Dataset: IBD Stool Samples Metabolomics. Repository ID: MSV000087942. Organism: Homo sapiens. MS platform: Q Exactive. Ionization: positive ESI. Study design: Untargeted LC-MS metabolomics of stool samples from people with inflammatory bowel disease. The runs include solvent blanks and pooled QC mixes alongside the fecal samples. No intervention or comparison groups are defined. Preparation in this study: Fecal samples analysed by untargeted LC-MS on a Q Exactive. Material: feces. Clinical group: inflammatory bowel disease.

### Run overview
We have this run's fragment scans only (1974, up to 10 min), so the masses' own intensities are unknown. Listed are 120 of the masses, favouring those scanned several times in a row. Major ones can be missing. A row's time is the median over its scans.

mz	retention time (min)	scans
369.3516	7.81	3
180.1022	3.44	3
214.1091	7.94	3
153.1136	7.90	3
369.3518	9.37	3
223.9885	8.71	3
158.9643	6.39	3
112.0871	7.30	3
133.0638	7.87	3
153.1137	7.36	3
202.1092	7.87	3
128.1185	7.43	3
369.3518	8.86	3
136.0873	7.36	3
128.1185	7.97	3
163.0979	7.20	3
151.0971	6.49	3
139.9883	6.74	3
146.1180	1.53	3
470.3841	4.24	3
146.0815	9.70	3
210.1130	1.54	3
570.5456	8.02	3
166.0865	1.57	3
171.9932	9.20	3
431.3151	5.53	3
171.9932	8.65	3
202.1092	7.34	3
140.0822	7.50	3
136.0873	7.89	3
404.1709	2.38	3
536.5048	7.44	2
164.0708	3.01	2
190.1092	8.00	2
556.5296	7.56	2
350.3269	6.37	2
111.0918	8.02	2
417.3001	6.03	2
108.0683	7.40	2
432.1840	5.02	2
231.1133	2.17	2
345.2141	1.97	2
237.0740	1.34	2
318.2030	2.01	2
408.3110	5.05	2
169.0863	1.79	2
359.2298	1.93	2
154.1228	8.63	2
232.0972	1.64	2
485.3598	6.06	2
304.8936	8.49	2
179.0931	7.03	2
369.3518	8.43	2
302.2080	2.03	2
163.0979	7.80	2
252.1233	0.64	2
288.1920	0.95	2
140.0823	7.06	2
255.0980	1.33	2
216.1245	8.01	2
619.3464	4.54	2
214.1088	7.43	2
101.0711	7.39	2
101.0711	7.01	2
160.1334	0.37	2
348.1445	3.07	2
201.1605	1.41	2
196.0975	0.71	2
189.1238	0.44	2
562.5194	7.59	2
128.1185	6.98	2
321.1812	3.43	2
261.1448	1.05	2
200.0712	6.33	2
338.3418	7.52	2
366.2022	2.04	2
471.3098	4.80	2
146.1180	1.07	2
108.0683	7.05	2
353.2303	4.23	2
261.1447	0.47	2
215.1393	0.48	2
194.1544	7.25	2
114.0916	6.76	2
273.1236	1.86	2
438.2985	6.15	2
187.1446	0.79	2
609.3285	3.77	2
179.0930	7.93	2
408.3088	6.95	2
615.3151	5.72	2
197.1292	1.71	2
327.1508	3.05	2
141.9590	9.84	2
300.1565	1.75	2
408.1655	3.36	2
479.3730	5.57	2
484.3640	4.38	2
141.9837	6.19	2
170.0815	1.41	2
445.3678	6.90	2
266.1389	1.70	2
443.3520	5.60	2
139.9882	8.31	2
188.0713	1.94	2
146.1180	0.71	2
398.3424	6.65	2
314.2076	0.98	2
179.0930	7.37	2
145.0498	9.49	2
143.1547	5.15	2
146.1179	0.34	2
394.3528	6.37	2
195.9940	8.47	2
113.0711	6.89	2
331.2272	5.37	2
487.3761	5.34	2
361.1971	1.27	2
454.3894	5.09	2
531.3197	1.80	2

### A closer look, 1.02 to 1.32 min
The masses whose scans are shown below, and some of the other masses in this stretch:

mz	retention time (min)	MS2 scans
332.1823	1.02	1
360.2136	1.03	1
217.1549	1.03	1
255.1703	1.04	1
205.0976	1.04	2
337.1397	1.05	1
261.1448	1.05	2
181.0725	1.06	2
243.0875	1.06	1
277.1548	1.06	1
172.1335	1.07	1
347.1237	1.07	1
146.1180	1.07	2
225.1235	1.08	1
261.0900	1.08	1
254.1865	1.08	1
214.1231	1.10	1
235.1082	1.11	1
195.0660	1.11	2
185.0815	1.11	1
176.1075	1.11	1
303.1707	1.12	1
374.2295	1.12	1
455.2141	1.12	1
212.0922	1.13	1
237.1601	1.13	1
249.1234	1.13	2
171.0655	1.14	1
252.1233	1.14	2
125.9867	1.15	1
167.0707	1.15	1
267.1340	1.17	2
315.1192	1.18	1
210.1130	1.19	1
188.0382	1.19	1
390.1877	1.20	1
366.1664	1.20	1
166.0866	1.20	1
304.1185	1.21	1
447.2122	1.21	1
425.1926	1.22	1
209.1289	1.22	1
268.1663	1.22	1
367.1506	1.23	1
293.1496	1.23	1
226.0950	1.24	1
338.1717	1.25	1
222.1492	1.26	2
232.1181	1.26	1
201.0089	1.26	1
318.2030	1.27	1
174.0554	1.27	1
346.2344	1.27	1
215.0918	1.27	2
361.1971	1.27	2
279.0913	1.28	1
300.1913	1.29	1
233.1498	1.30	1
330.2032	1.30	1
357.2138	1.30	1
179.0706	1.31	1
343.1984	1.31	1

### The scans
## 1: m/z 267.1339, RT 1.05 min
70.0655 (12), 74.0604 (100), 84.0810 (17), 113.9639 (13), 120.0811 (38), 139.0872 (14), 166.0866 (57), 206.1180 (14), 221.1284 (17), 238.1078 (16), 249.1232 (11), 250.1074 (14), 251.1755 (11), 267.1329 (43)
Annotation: C13H18N2O4, [M+H]+: H-Thr-Phe-OH or an isomer (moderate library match). CC(O)C(N)C(=O)NC(Cc1ccccc1)C(=O)O.
Peaks:
  70.0655 = C4H8N+ (loss of C9H11NO4)
  74.0604 = C3H8NO+ (loss of C10H11NO3)
  84.0810 = C5H10N+ (loss of C8H9NO4)
  120.0811 = C8H10N+ (loss of C5H9NO4)
  166.0866 = C9H12NO2+ (loss of C4H7NO2)
  221.1284 = C12H17N2O2+ (loss of CH2O2)
  249.1232 = C13H17N2O3+ (loss of H2O)
  267.1329 = C13H19N2O4+ (precursor)

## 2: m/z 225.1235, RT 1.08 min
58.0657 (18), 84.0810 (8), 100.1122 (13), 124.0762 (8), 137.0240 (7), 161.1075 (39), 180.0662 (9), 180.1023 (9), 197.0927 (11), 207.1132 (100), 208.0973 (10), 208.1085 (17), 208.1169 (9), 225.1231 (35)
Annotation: Ion C11H17N2O3+, likely [M+H]+ of C11H16N2O3; structure open.
Peaks:
  58.0657 = C3H8N+ (loss of C8H9NO3)
  84.0810 = C5H10N+ (loss of C6H7NO3)
  100.1122 = C6H14N+ (loss of C5H3NO3)
  124.0762 = C7H10NO+ (loss of C4H7NO2)
  137.0240 = C7H5O3+ (loss of C4H12N2)
  161.1075 = C10H13N2+ (loss of CH2O2 + H2O)
  180.0662 = C9H10NO3+ (loss of C2H7N)
  180.1023 = C10H14NO2+ (loss of CH3NO)
  197.0927 = C9H13N2O3+ (loss of C2H4)
  207.1132 = C11H15N2O2+ (loss of H2O)
  208.0973 = C11H14NO3+ (loss of NH3)
  225.1231 = C11H17N2O3+ (precursor)

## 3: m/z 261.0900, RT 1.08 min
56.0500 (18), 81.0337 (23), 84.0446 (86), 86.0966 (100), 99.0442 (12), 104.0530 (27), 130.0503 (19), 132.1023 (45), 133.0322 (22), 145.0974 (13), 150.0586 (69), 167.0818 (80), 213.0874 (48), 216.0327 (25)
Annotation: Level 3: C10H16N2O4S | [M+H]+ | PyroGlu-Met or isomer | CSCCC(NC(=O)C1CCC(=O)N1)C(=O)O.
Peaks:
  84.0446 = C4H6NO+ (loss of C6H11NO3S)
  86.0966 = C5H12N+ (loss of C5H5NO4S)
  104.0530 = C4H10NS+ (loss of C6H7NO4)
  130.0503 = C5H8NO3+ (loss of C5H9NOS)
  132.1023 = C6H14NO2+ (loss of C4H3NO2S)
  133.0322 = C5H9O2S+ (loss of C5H8N2O2)
  150.0586 = C5H12NO2S+ (loss of C5H5NO2)
  167.0818 = C8H11N2O2+ (loss of C2H6O2S)
  213.0874 = C9H13N2O4+ (loss of CH4S)

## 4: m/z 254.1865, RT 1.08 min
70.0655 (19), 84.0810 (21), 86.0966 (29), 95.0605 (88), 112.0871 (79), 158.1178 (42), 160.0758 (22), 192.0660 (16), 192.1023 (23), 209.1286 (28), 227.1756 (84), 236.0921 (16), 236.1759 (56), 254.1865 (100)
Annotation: Ion C13H24N3O2+, likely [M+H]+ of C13H23N3O2; structure open.
Peaks:
  70.0655 = C4H8N+ (loss of C9H16N2O2)
  84.0810 = C5H10N+ (loss of C8H14N2O2)
  86.0966 = C5H12N+ (loss of C8H12N2O2)
  95.0605 = C5H7N2+ (loss of C8H17NO2)
  112.0871 = C5H10N3+ (loss of C8H14O2)
  158.1178 = C8H16NO2+ (loss of C5H8N2)
  209.1286 = C11H17N2O2+ (loss of C2H7N)
  227.1756 = C12H23N2O2+ (loss of HCN)
  236.1759 = C13H22N3O+ (loss of H2O)
  254.1865 = C13H24N3O2+ (precursor)

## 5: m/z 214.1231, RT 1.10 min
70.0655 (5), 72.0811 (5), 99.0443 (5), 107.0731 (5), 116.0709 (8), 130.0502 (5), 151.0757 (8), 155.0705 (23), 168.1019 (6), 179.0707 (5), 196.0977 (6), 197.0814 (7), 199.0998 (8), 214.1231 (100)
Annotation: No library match. No confident formula. By mass alone: 70.0655 C4H8N+.

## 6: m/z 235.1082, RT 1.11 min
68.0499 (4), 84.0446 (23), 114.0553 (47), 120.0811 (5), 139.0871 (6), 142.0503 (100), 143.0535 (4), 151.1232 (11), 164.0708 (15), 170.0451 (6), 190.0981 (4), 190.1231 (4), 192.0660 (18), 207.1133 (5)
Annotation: The ion is C12H15N2O3+.
Peaks:
  68.0499 = C4H6N+ (loss of C8H9NO3)
  84.0446 = C4H6NO+ (loss of C8H9NO2)
  114.0553 = C5H8NO2+ (loss of C7H7NO)
  120.0811 = C8H10N+ (loss of C4H5NO3)
  139.0871 = C7H11N2O+ (loss of C5H4O2)
  142.0503 = C6H8NO3+ (loss of C6H7N)
  151.1232 = C9H15N2+ (loss of C3O3)
  164.0708 = C9H10NO2+ (loss of C3H5NO)
  192.0660 = C10H10NO3+ (loss of C2H5N)
  207.1133 = C11H15N2O2+ (loss of CO)

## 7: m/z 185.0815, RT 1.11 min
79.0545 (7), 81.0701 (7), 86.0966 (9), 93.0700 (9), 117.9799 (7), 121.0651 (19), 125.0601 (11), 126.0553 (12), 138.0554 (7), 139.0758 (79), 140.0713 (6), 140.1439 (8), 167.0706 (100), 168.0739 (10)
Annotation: Ion C9H13O4+, likely [M+H]+ of C9H12O4; structure open.
Peaks:
  79.0545 = C6H7+ (loss of C3H6O4)
  81.0701 = C6H9+ (loss of C3H4O4)
  93.0700 = C7H9+ (loss of C2H4O4)
  121.0651 = C8H9O+ (loss of CH2O2 + H2O)
  125.0601 = C7H9O2+ (loss of C2H4O2)
  139.0758 = C8H11O2+ (loss of CH2O2)
  167.0706 = C9H11O3+ (loss of H2O)

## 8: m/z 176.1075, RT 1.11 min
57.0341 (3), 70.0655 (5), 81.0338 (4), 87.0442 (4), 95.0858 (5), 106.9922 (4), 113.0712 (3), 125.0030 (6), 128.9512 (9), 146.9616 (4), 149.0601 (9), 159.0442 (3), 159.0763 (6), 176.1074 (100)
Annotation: Ion formula probably C11H14NO+. A better scan would help confirm this.

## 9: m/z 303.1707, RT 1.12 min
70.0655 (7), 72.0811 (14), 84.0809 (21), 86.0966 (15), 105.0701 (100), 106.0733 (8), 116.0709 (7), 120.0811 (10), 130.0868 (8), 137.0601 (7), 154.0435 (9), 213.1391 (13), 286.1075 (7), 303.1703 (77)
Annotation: Ion formula probably C17H23N2O3+.
Peaks:
  70.0655 = C4H8N+
  72.0811 = C4H10N+
  84.0809 = C5H10N+
  86.0966 = C5H12N+
  105.0701 = C8H9+ (loss of C9H14N2O3)
  116.0709 = C5H10NO2+ (loss of C12H13NO)
  120.0811 = C8H10N+ (loss of C9H13NO3)
  130.0868 = C6H12NO2+ (loss of C11H11NO)
  137.0601 = C8H9O2+ (loss of C9H14N2O)
  213.1391 = C14H17N2+ (loss of C3H6O3)
  303.1703 = C17H23N2O3+ (precursor)

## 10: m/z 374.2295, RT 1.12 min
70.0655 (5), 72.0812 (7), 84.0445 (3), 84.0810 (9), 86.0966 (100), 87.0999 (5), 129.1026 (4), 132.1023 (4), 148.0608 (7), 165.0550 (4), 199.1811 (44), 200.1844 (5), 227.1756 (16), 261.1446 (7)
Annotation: [M+H]+ of C17H31N3O6; a weak lead is Ile-Ile-Glu, CCC(C)C(N)C(=O)NC(C(=O)NC(CCC(=O)O)C(=O)O)C(C)CC or something close to it.
Peaks:
  70.0655 = C4H8N+
  72.0812 = C4H10N+
  84.0810 = C5H10N+
  86.0966 = C5H12N+
  129.1026 = C6H13N2O+
  132.1023 = C6H14NO2+
  148.0608 = C5H10NO4+
  199.1811 = C11H23N2O+ (loss of C6H9NO5)
  227.1756 = C12H23N2O2+ (loss of C5H9NO4)
  261.1446 = C11H21N2O5+ (loss of C6H11NO)
Candidates for C17H31N3O6 [M+H]+, with the chance of each:
  Ile-Ile-Glu, CCC(C)C(N)C(=O)NC(C(=O)NC(CCC(=O)O)C(=O)O)C(C)CC: 16%
  Leu-Leu-Glu, CC(C)CC(N)C(=O)NC(CC(C)C)C(=O)NC(CCC(=O)O)C(=O)O: 10%
  Ile-Leu-Glu, CCC(C)C(N)C(=O)NC(CC(C)C)C(=O)NC(CCC(=O)O)C(=O)O: 7%
  Leu-Ile-Glu, CCC(C)C(NC(=O)C(N)CC(C)C)C(=O)NC(CCC(=O)O)C(=O)O: 5%
  not listed: 62%

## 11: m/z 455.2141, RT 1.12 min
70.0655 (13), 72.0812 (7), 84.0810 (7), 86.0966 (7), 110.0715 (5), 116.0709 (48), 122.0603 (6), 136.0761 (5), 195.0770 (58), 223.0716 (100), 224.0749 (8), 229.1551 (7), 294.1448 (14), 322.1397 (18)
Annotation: Ion formula probably C20H31N4O8+. The call may need more than this one scan.
Peaks:
  70.0655 = C4H8N+
  72.0812 = C4H10N+
  84.0810 = C5H10N+
  86.0966 = C5H12N+
  110.0715 = C5H8N3+
  116.0709 = C5H10NO2+
  122.0603 = C7H8NO+
  136.0761 = C8H10NO+
  195.0770 = C9H11N2O3+
  223.0716 = C10H11N2O4+
  229.1551 = C11H21N2O3+
  294.1448 = C14H20N3O4+ (loss of C6H11NO4)
  322.1397 = C15H20N3O5+ (loss of C5H11NO3)

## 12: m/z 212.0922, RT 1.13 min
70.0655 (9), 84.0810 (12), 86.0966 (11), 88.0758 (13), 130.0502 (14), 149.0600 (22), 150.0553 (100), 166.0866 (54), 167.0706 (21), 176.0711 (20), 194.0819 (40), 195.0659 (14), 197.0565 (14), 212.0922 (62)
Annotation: Ion C10H14NO4+, likely [M+H]+ of C10H13NO4; structure open.
Peaks:
  70.0655 = C4H8N+ (loss of C6H6O4)
  84.0810 = C5H10N+ (loss of C5H4O4)
  88.0758 = C4H10NO+ (loss of C6H4O3)
  130.0502 = C5H8NO3+ (loss of C5H6O)
  149.0600 = C9H9O2+ (loss of CH5NO2)
  150.0553 = C8H8NO2+ (loss of C2H6O2)
  166.0866 = C9H12NO2+ (loss of CH2O2)
  167.0706 = C9H11O3+ (loss of CH3NO)
  176.0711 = C10H10NO2+ (loss of 2 H2O)
  194.0819 = C10H12NO3+ (loss of H2O)
  195.0659 = C10H11O4+ (loss of NH3)
  212.0922 = C10H14NO4+ (precursor)

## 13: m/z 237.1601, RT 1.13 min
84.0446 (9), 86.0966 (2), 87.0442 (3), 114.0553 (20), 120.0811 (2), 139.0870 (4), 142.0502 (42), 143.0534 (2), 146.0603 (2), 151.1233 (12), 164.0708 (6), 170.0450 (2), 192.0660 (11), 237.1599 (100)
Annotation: Ion formula probably C13H21N2O2+. A better scan would help confirm this.

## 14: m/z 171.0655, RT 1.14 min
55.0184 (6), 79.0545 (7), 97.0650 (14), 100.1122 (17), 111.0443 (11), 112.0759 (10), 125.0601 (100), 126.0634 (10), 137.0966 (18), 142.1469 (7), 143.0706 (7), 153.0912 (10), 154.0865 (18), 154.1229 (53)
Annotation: Ion C8H11O4+, likely [M+H]+ of C8H10O4; structure open.
Peaks:
  55.0184 = C3H3O+ (loss of C5H8O3)
  79.0545 = C6H7+ (loss of C2H4O4)
  97.0650 = C6H9O+ (loss of C2H2O3)
  111.0443 = C6H7O2+ (loss of C2H4O2)
  125.0601 = C7H9O2+ (loss of CH2O2)
  143.0706 = C7H11O3+ (loss of CO)

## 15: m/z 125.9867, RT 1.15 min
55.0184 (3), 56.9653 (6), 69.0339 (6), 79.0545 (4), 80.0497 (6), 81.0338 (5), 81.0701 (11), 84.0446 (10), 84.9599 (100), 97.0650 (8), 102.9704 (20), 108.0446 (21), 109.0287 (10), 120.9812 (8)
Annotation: Probably not a sample metabolite as such: calcium adduct ion, CaC3H4NO2+.

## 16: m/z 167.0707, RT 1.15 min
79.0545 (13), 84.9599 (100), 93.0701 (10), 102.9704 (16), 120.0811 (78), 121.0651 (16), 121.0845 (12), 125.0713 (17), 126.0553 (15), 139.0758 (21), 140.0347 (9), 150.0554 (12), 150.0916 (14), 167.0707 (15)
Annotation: Elutes with scan 7, and the two masses fit one molecule, C9H12O4, as [M+H]+ there and [M+H-H2O]+ here. From this scan alone: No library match. No confident formula. Neutral losses: CO to 139.0758, CH2O2 to 121.0651. By mass alone: 139.0758 C8H11O2+, 126.0553 C6H8NO2+, 125.0713 C6H9N2O+, 121.0651 C8H9O+, 93.0701 C7H9+, 79.0545 C6H7+.

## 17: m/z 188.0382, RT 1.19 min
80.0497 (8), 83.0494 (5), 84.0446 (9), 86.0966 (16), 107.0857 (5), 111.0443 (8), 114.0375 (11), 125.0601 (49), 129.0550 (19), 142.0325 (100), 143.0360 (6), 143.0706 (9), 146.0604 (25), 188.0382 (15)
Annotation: Tentatively O=C(O)C1CSC2CCC(=O)N21 (C7H9NO3S, [M+H]+).
Peaks:
  80.0497 = C5H6N+ (loss of C2H4O3S)
  83.0494 = C5H7O+ (loss of C2H3NO2S)
  84.0446 = C4H6NO+ (loss of C3H4O2S)
  111.0443 = C6H7O2+ (loss of CH3NOS)
  114.0375 = C5H8NS+ (loss of C2H2O3)
  125.0601 = C7H9O2+ (loss of HNOS)
  129.0550 = C6H9O3+ (loss of CHNS)
  142.0325 = C6H8NOS+ (loss of CH2O2)
  188.0382 = C7H10NO3S+ (precursor)
Candidates for C7H9NO3S [M+H]+, with the chance of each:
  O=C(O)C1CSC2CCC(=O)N21: 55%
  not listed: 45%

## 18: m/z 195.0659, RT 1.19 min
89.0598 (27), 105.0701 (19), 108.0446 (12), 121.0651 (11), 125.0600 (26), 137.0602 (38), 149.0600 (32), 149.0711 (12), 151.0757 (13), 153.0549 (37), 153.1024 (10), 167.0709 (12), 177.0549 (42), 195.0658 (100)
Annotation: Appears at about the same time as scan 12, and together they fit one molecule, C10H13NO4, as [M+H]+ there and [M+H-NH3]+ here. So this ion is probably C10H11O4+.
Peaks:
  105.0701 = C8H9+ (loss of C2H2O4)
  121.0651 = C8H9O+ (loss of C2H2O3)
  125.0600 = C7H9O2+ (loss of C3H2O2)
  137.0602 = C8H9O2+ (loss of C2H2O2)
  149.0600 = C9H9O2+ (loss of CH2O2)
  151.0757 = C9H11O2+ (loss of CO2)
  153.0549 = C8H9O3+ (loss of C2H2O)
  167.0709 = C9H11O3+ (loss of CO)
  177.0549 = C10H9O3+ (loss of H2O)
  195.0658 = C10H11O4+ (precursor)

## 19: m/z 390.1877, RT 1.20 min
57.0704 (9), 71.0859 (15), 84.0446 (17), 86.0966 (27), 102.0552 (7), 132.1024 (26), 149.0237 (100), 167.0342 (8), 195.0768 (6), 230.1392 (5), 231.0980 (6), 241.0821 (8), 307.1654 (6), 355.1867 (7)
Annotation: [M+H]+ of C16H27N3O8; a weak lead is Glu-Glu-Ile, CCC(C)C(NC(=O)C(CCC(=O)O)NC(=O)C(N)CCC(=O)O)C(=O)O or something close to it.
Peaks:
  57.0704 = C4H9+
  71.0859 = C5H11+
  84.0446 = C4H6NO+
  86.0966 = C5H12N+
  102.0552 = C4H8NO2+
  132.1024 = C6H14NO2+
  149.0237 = C8H5O3+
  167.0342 = C8H7O4+
  195.0768 = C9H11N2O3+ (loss of C7H17NO5)
  230.1392 = C11H20NO4+ (loss of C5H8N2O4)
  231.0980 = C9H15N2O5+ (loss of C7H13NO3)
  241.0821 = C10H13N2O5+ (loss of C6H15NO3)

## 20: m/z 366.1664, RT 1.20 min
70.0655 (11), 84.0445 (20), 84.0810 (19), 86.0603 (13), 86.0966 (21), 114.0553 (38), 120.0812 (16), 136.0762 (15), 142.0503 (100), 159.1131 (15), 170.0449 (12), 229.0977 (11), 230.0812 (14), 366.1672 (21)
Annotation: Ion formula probably C17H24N3O6+.
Peaks:
  70.0655 = C4H8N+
  84.0445 = C4H6NO+
  84.0810 = C5H10N+
  86.0603 = C4H8NO+
  86.0966 = C5H12N+
  114.0553 = C5H8NO2+
  120.0812 = C8H10N+
  136.0762 = C8H10NO+
  142.0503 = C6H8NO3+
  159.1131 = C7H15N2O2+
  170.0449 = C7H8NO4+ (loss of C10H16N2O2)
  229.0977 = C13H13N2O2+ (loss of C4H11NO4)
  230.0812 = C13H12NO3+ (loss of C4H12N2O3)
  366.1672 = C17H24N3O6+ (precursor)

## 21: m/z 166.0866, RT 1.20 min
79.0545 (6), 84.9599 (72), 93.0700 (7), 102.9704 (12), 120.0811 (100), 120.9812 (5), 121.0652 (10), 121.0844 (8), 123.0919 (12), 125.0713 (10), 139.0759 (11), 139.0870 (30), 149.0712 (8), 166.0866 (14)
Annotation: The ion is C9H12NO2+. Some main peaks are unassigned, so the spectrum may be mixed.

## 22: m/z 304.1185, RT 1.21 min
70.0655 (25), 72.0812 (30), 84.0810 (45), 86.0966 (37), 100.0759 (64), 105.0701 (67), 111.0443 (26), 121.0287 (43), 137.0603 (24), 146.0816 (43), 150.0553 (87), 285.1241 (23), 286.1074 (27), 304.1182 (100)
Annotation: Ion C16H18NO5+, likely [M+H]+ of C16H17NO5; structure open.
Peaks:
  70.0655 = C4H8N+
  72.0812 = C4H10N+
  84.0810 = C5H10N+
  86.0966 = C5H12N+
  100.0759 = C5H10NO+
  105.0701 = C8H9+ (loss of C8H9NO5)
  111.0443 = C6H7O2+ (loss of C10H11NO3)
  121.0287 = C7H5O2+ (loss of C9H13NO3)
  137.0603 = C8H9O2+ (loss of C8H9NO3)
  146.0816 = C6H12NO3+ (loss of C10H6O2)
  150.0553 = C8H8NO2+ (loss of C8H10O3)
  286.1074 = C16H16NO4+ (loss of H2O)
  304.1182 = C16H18NO5+ (precursor)

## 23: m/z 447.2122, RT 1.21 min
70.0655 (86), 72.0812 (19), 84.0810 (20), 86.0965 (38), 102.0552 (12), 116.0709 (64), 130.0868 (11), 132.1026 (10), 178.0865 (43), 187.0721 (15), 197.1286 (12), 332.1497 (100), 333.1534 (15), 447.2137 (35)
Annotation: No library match. Candidate ion formulas, none certain: C23H31N2O7+, score 0.15. By mass alone: 132.1026 C6H14NO2+, 130.0868 C6H12NO2+, 116.0709 C5H10NO2+, 102.0552 C4H8NO2+, 86.0965 C5H12N+, 84.0810 C5H10N+, 72.0812 C4H10N+, 70.0655 C4H8N+.

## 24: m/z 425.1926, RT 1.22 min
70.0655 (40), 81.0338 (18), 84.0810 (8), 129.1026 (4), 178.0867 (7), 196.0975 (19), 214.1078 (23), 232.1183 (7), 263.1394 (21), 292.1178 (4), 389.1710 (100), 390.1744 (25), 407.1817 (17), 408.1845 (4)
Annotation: Ion C20H29N2O8+, likely [M+H]+ of C20H28N2O8; structure open.
Peaks:
  70.0655 = C4H8N+
  81.0338 = C5H5O+
  84.0810 = C5H10N+
  129.1026 = C6H13N2O+
  178.0867 = C10H12NO2+
  196.0975 = C10H14NO3+
  214.1078 = C10H16NO4+
  232.1183 = C10H18NO5+ (loss of C10H11NO3)
  263.1394 = C14H19N2O3+ (loss of C6H10O5)
  389.1710 = C20H25N2O6+ (loss of 2 H2O)
  407.1817 = C20H27N2O7+ (loss of H2O)
Candidates for C20H28N2O8 [M+H]+, with the chance of each:
  O=C(O)C(Cc1ccccc1)NC(=O)C1CCCN1CC(=O)C(O)C(O)C(O)CO (in silico): 10%
  O=C(O)C(Cc1ccccc1)NC(=O)C1CCCN1CC1(O)OC(CO)C(O)C1O (in silico): 9%
  not listed: 81%

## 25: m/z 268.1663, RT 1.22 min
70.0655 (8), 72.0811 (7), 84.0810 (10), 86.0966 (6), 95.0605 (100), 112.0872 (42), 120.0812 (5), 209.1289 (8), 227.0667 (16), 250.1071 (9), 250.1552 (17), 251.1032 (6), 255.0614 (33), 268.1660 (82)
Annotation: Ion C13H22N3O3+, likely [M+H]+ of C13H21N3O3; structure open. A better scan would help confirm this.
Peaks:
  70.0655 = C4H8N+ (loss of C9H14N2O3)
  72.0811 = C4H10N+ (loss of C9H12N2O3)
  84.0810 = C5H10N+ (loss of C8H12N2O3)
  86.0966 = C5H12N+ (loss of C8H10N2O3)
  95.0605 = C5H7N2+ (loss of C8H15NO3)
  112.0872 = C5H10N3+ (loss of C8H12O3)
  120.0812 = C8H10N+ (loss of C5H12N2O3)
  209.1289 = C11H17N2O2+ (loss of C2H5NO)
  250.1552 = C13H20N3O2+ (loss of H2O)
  268.1660 = C13H22N3O3+ (precursor)
Candidates for C13H21N3O3 [M+H]+, with the chance of each:
  O=C(O)CCCCCCC(=O)NCCc1cnc[nH]1 (in silico): 11%
  2-(heptanoylamino)-3-(1H-imidazol-5-yl)propanoic acid, CCCCCCC(=O)NC(Cc1cnc[nH]1)C(=O)O (in silico): 6%
  His-C7:0, CCCCCCC(=O)NC(Cc1ncc[nH]1)C(=O)O: 4%
  not listed: 79%

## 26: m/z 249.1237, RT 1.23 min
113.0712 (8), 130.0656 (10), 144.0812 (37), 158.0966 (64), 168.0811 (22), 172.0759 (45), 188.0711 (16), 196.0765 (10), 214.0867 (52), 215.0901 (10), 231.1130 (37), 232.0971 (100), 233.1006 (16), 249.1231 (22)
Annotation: Ion C13H17N2O3+, likely [M+H]+ of C13H16N2O3; structure open.
Peaks:
  113.0712 = C5H9N2O+ (loss of C8H8O2)
  130.0656 = C9H8N+ (loss of C4H9NO3)
  144.0812 = C10H10N+ (loss of C3H7NO3)
  158.0966 = C11H12N+ (loss of C2H5NO3)
  168.0811 = C12H10N+
  172.0759 = C11H10NO+ (loss of C2H7NO2)
  188.0711 = C11H10NO2+ (loss of C2H7NO)
  196.0765 = C13H10NO+ (loss of 2 H2O + NH3)
  214.0867 = C13H12NO2+ (loss of H2O + NH3)
  231.1130 = C13H15N2O2+ (loss of H2O)
  232.0971 = C13H14NO3+ (loss of NH3)
  249.1231 = C13H17N2O3+ (precursor)
Candidates for C13H16N2O3 [M+H]+, with the chance of each:
  2-amino-3-[2-(2-hydroxyethyl)-1H-indol-3-yl]propanoic acid, NC(Cc1c(CCO)[nH]c2ccccc12)C(=O)O: 19%
  NC(CC12OCCC1Nc1ccccc12)C(=O)O: 3%
  NC(CC12CCOC1Nc1ccccc12)C(=O)O: 3%
  not listed: 75%

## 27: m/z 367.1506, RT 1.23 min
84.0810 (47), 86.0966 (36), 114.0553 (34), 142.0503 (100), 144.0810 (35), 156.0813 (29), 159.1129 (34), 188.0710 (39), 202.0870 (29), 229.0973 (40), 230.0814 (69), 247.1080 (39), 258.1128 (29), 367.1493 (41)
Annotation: Ion C17H23N2O7+, likely [M+H]+ of C17H22N2O7; structure open.
Peaks:
  84.0810 = C5H10N+
  86.0966 = C5H12N+
  114.0553 = C5H8NO2+
  142.0503 = C6H8NO3+
  144.0810 = C10H10N+
  156.0813 = C11H10N+
  159.1129 = C7H15N2O2+
  188.0710 = C11H10NO2+ (loss of C6H13NO5)
  202.0870 = C12H12NO2+ (loss of C5H11NO5)
  229.0973 = C13H13N2O2+ (loss of C4H10O5)
  230.0814 = C13H12NO3+ (loss of C4H11NO4)
  247.1080 = C13H15N2O3+ (loss of C4H8O4)
  258.1128 = C15H16NO3+ (loss of C2H7NO4)
  367.1493 = C17H23N2O7+ (precursor)

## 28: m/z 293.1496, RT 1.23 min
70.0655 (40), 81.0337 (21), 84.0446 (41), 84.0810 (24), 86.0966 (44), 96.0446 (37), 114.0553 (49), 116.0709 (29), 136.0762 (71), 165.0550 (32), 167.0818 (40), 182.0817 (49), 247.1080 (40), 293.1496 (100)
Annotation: Ion formula probably C15H21N2O4+. A better scan would help confirm this.
Peaks:
  70.0655 = C4H8N+
  81.0337 = C5H5O+
  84.0446 = C4H6NO+
  84.0810 = C5H10N+
  86.0966 = C5H12N+
  96.0446 = C5H6NO+ (loss of C10H15NO3)
  114.0553 = C5H8NO2+ (loss of C10H13NO2)
  116.0709 = C5H10NO2+ (loss of C10H11NO2)
  136.0762 = C8H10NO+ (loss of C7H11NO3)
  165.0550 = C9H9O3+ (loss of C6H12N2O)
  167.0818 = C8H11N2O2+ (loss of C7H10O2)
  182.0817 = C9H12NO3+ (loss of C6H9NO)
  247.1080 = C13H15N2O3+ (loss of C2H6O)
  293.1496 = C15H21N2O4+ (precursor)

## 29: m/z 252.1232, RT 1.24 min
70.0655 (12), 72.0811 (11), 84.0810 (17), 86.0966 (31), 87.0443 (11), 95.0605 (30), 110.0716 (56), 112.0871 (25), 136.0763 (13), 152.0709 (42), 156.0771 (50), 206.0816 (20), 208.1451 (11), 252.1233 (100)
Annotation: Ion C13H18NO4+, likely [M+H]+ of C13H17NO4; structure open.
Peaks:
  70.0655 = C4H8N+ (loss of C9H10O4)
  72.0811 = C4H10N+ (loss of C9H8O4)
  84.0810 = C5H10N+ (loss of C8H8O4)
  86.0966 = C5H12N+ (loss of C8H6O4)
  87.0443 = C4H7O2+ (loss of C9H11NO2)
  136.0763 = C8H10NO+ (loss of C5H8O3)
  152.0709 = C8H10NO2+ (loss of C5H8O2)
  206.0816 = C11H12NO3+ (loss of C2H6O)
  252.1233 = C13H18NO4+ (precursor)

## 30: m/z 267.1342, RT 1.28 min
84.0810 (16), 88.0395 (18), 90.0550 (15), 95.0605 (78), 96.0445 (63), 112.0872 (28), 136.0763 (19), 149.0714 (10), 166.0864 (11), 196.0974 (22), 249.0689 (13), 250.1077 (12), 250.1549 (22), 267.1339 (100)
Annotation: Ion formula probably C13H19N2O4+.
Peaks:
  84.0810 = C5H10N+ (loss of C8H9NO4)
  88.0395 = C3H6NO2+ (loss of C10H13NO2)
  90.0550 = C3H8NO2+ (loss of C10H11NO2)
  95.0605 = C5H7N2+ (loss of C8H12O4)
  96.0445 = C5H6NO+ (loss of C8H13NO3)
  136.0763 = C8H10NO+ (loss of C5H9NO3)
  149.0714 = C8H9N2O+ (loss of C5H10O3)
  166.0864 = C9H12NO2+ (loss of C4H7NO2)
  196.0974 = C10H14NO3+ (loss of C3H5NO)
  250.1077 = C13H16NO4+ (loss of NH3)
  267.1339 = C13H19N2O4+ (precursor)
Candidates for C13H18N2O4 [M+H]+, with the chance of each:
  2-(4-aminobutanoylamino)-3-(4-hydroxyphenyl)propanoic acid, NCCCC(=O)NC(Cc1ccc(O)cc1)C(=O)O: 13%
  not listed: 87%

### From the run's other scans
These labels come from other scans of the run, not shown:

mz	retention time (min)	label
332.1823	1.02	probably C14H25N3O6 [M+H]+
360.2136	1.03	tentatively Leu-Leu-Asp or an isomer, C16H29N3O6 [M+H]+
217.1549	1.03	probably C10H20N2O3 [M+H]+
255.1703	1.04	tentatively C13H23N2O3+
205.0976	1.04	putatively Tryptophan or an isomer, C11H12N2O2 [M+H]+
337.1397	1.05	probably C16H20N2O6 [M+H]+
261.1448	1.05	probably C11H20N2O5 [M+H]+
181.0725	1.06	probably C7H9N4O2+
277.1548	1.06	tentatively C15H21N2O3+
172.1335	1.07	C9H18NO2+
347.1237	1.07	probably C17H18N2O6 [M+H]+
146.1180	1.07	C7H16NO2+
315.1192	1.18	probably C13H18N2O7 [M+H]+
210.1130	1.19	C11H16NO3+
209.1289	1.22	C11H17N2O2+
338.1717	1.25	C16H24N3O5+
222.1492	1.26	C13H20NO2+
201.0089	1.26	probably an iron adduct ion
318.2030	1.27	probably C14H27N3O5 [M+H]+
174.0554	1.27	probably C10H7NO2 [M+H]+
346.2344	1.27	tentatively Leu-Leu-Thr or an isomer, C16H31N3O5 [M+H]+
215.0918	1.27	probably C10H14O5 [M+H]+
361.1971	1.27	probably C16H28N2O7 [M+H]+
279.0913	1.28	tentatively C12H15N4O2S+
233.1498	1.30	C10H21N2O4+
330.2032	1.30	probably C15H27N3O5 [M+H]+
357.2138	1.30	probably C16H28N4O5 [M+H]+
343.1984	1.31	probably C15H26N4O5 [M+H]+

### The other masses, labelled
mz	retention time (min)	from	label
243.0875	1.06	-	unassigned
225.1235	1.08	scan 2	probably C11H16N2O3 [M+H]+
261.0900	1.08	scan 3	tentatively PyroGlu-Met or an isomer, C10H16N2O4S [M+H]+
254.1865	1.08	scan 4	probably C13H23N3O2 [M+H]+
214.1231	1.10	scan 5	unassigned
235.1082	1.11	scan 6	C12H15N2O3+
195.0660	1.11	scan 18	probably C10H10O4 [M+H]+
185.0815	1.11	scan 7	probably C9H12O4 [M+H]+
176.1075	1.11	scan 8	tentatively C11H14NO+
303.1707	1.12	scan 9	tentatively C17H23N2O3+
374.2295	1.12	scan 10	tentatively Ile-Ile-Glu or an isomer, C17H31N3O6 [M+H]+
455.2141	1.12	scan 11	tentatively C20H31N4O8+
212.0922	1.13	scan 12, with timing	probably [M+NH4]+ of the molecule that gives 195.0660 (C10H10O4)
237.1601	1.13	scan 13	tentatively C13H21N2O2+
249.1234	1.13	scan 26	probably C13H16N2O3 [M+H]+
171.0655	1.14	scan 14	probably C8H10O4 [M+H]+
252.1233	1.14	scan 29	probably C13H17NO4 [M+H]+
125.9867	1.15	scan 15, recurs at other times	probably a calcium adduct ion (perhaps background, or a peak's tail)
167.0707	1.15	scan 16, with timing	probably [M+H-H2O]+ of the molecule that gives 185.0815 (C9H12O4)
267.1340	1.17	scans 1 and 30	tentatively H-Thr-Phe-OH or an isomer, C13H18N2O4 [M+H]+
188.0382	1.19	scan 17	tentatively O=C(O)C1CSC2CCC(=O)N21, C7H9NO3S [M+H]+
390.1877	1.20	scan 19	tentatively Glu-Glu-Ile or an isomer, C16H27N3O8 [M+H]+
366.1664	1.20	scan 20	tentatively C17H24N3O6+
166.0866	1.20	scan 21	probably C9H12NO2+ (the spectrum may be mixed)
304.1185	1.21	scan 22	probably C16H17NO5 [M+H]+
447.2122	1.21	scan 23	unassigned
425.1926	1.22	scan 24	probably C20H28N2O8 [M+H]+
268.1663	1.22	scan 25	probably C13H21N3O3 [M+H]+
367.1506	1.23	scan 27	probably C17H22N2O7 [M+H]+
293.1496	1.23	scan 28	tentatively C15H21N2O4+
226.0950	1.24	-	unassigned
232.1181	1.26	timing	probably [M+NH4]+ of the molecule that gives 215.0918 (C10H14O5)
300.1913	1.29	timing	probably [M+H-H2O]+ of the molecule that gives 318.2030 (C14H27N3O5)
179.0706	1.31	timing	probably [M+H-2H2O]+ of the molecule that gives 215.0918 (C10H14O5)

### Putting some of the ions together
- At 1.11 min, 2 masses probably come from one molecule, C10H10O4: 195.0660 [M+H]+ and 212.0922 [M+NH4]+.
- At 1.11 min, 2 masses probably come from one molecule, C9H12O4: 185.0815 [M+H]+ and 167.0707 [M+H-H2O]+.
- At 1.27 min, 2 masses probably come from one molecule, C14H27N3O5: 318.2030 [M+H]+ and 300.1913 [M+H-H2O]+.
- At 1.27 min, 3 masses probably come from one molecule, C10H14O5: 215.0918 [M+H]+, 232.1181 [M+NH4]+ and 179.0706 [M+H-2H2O]+.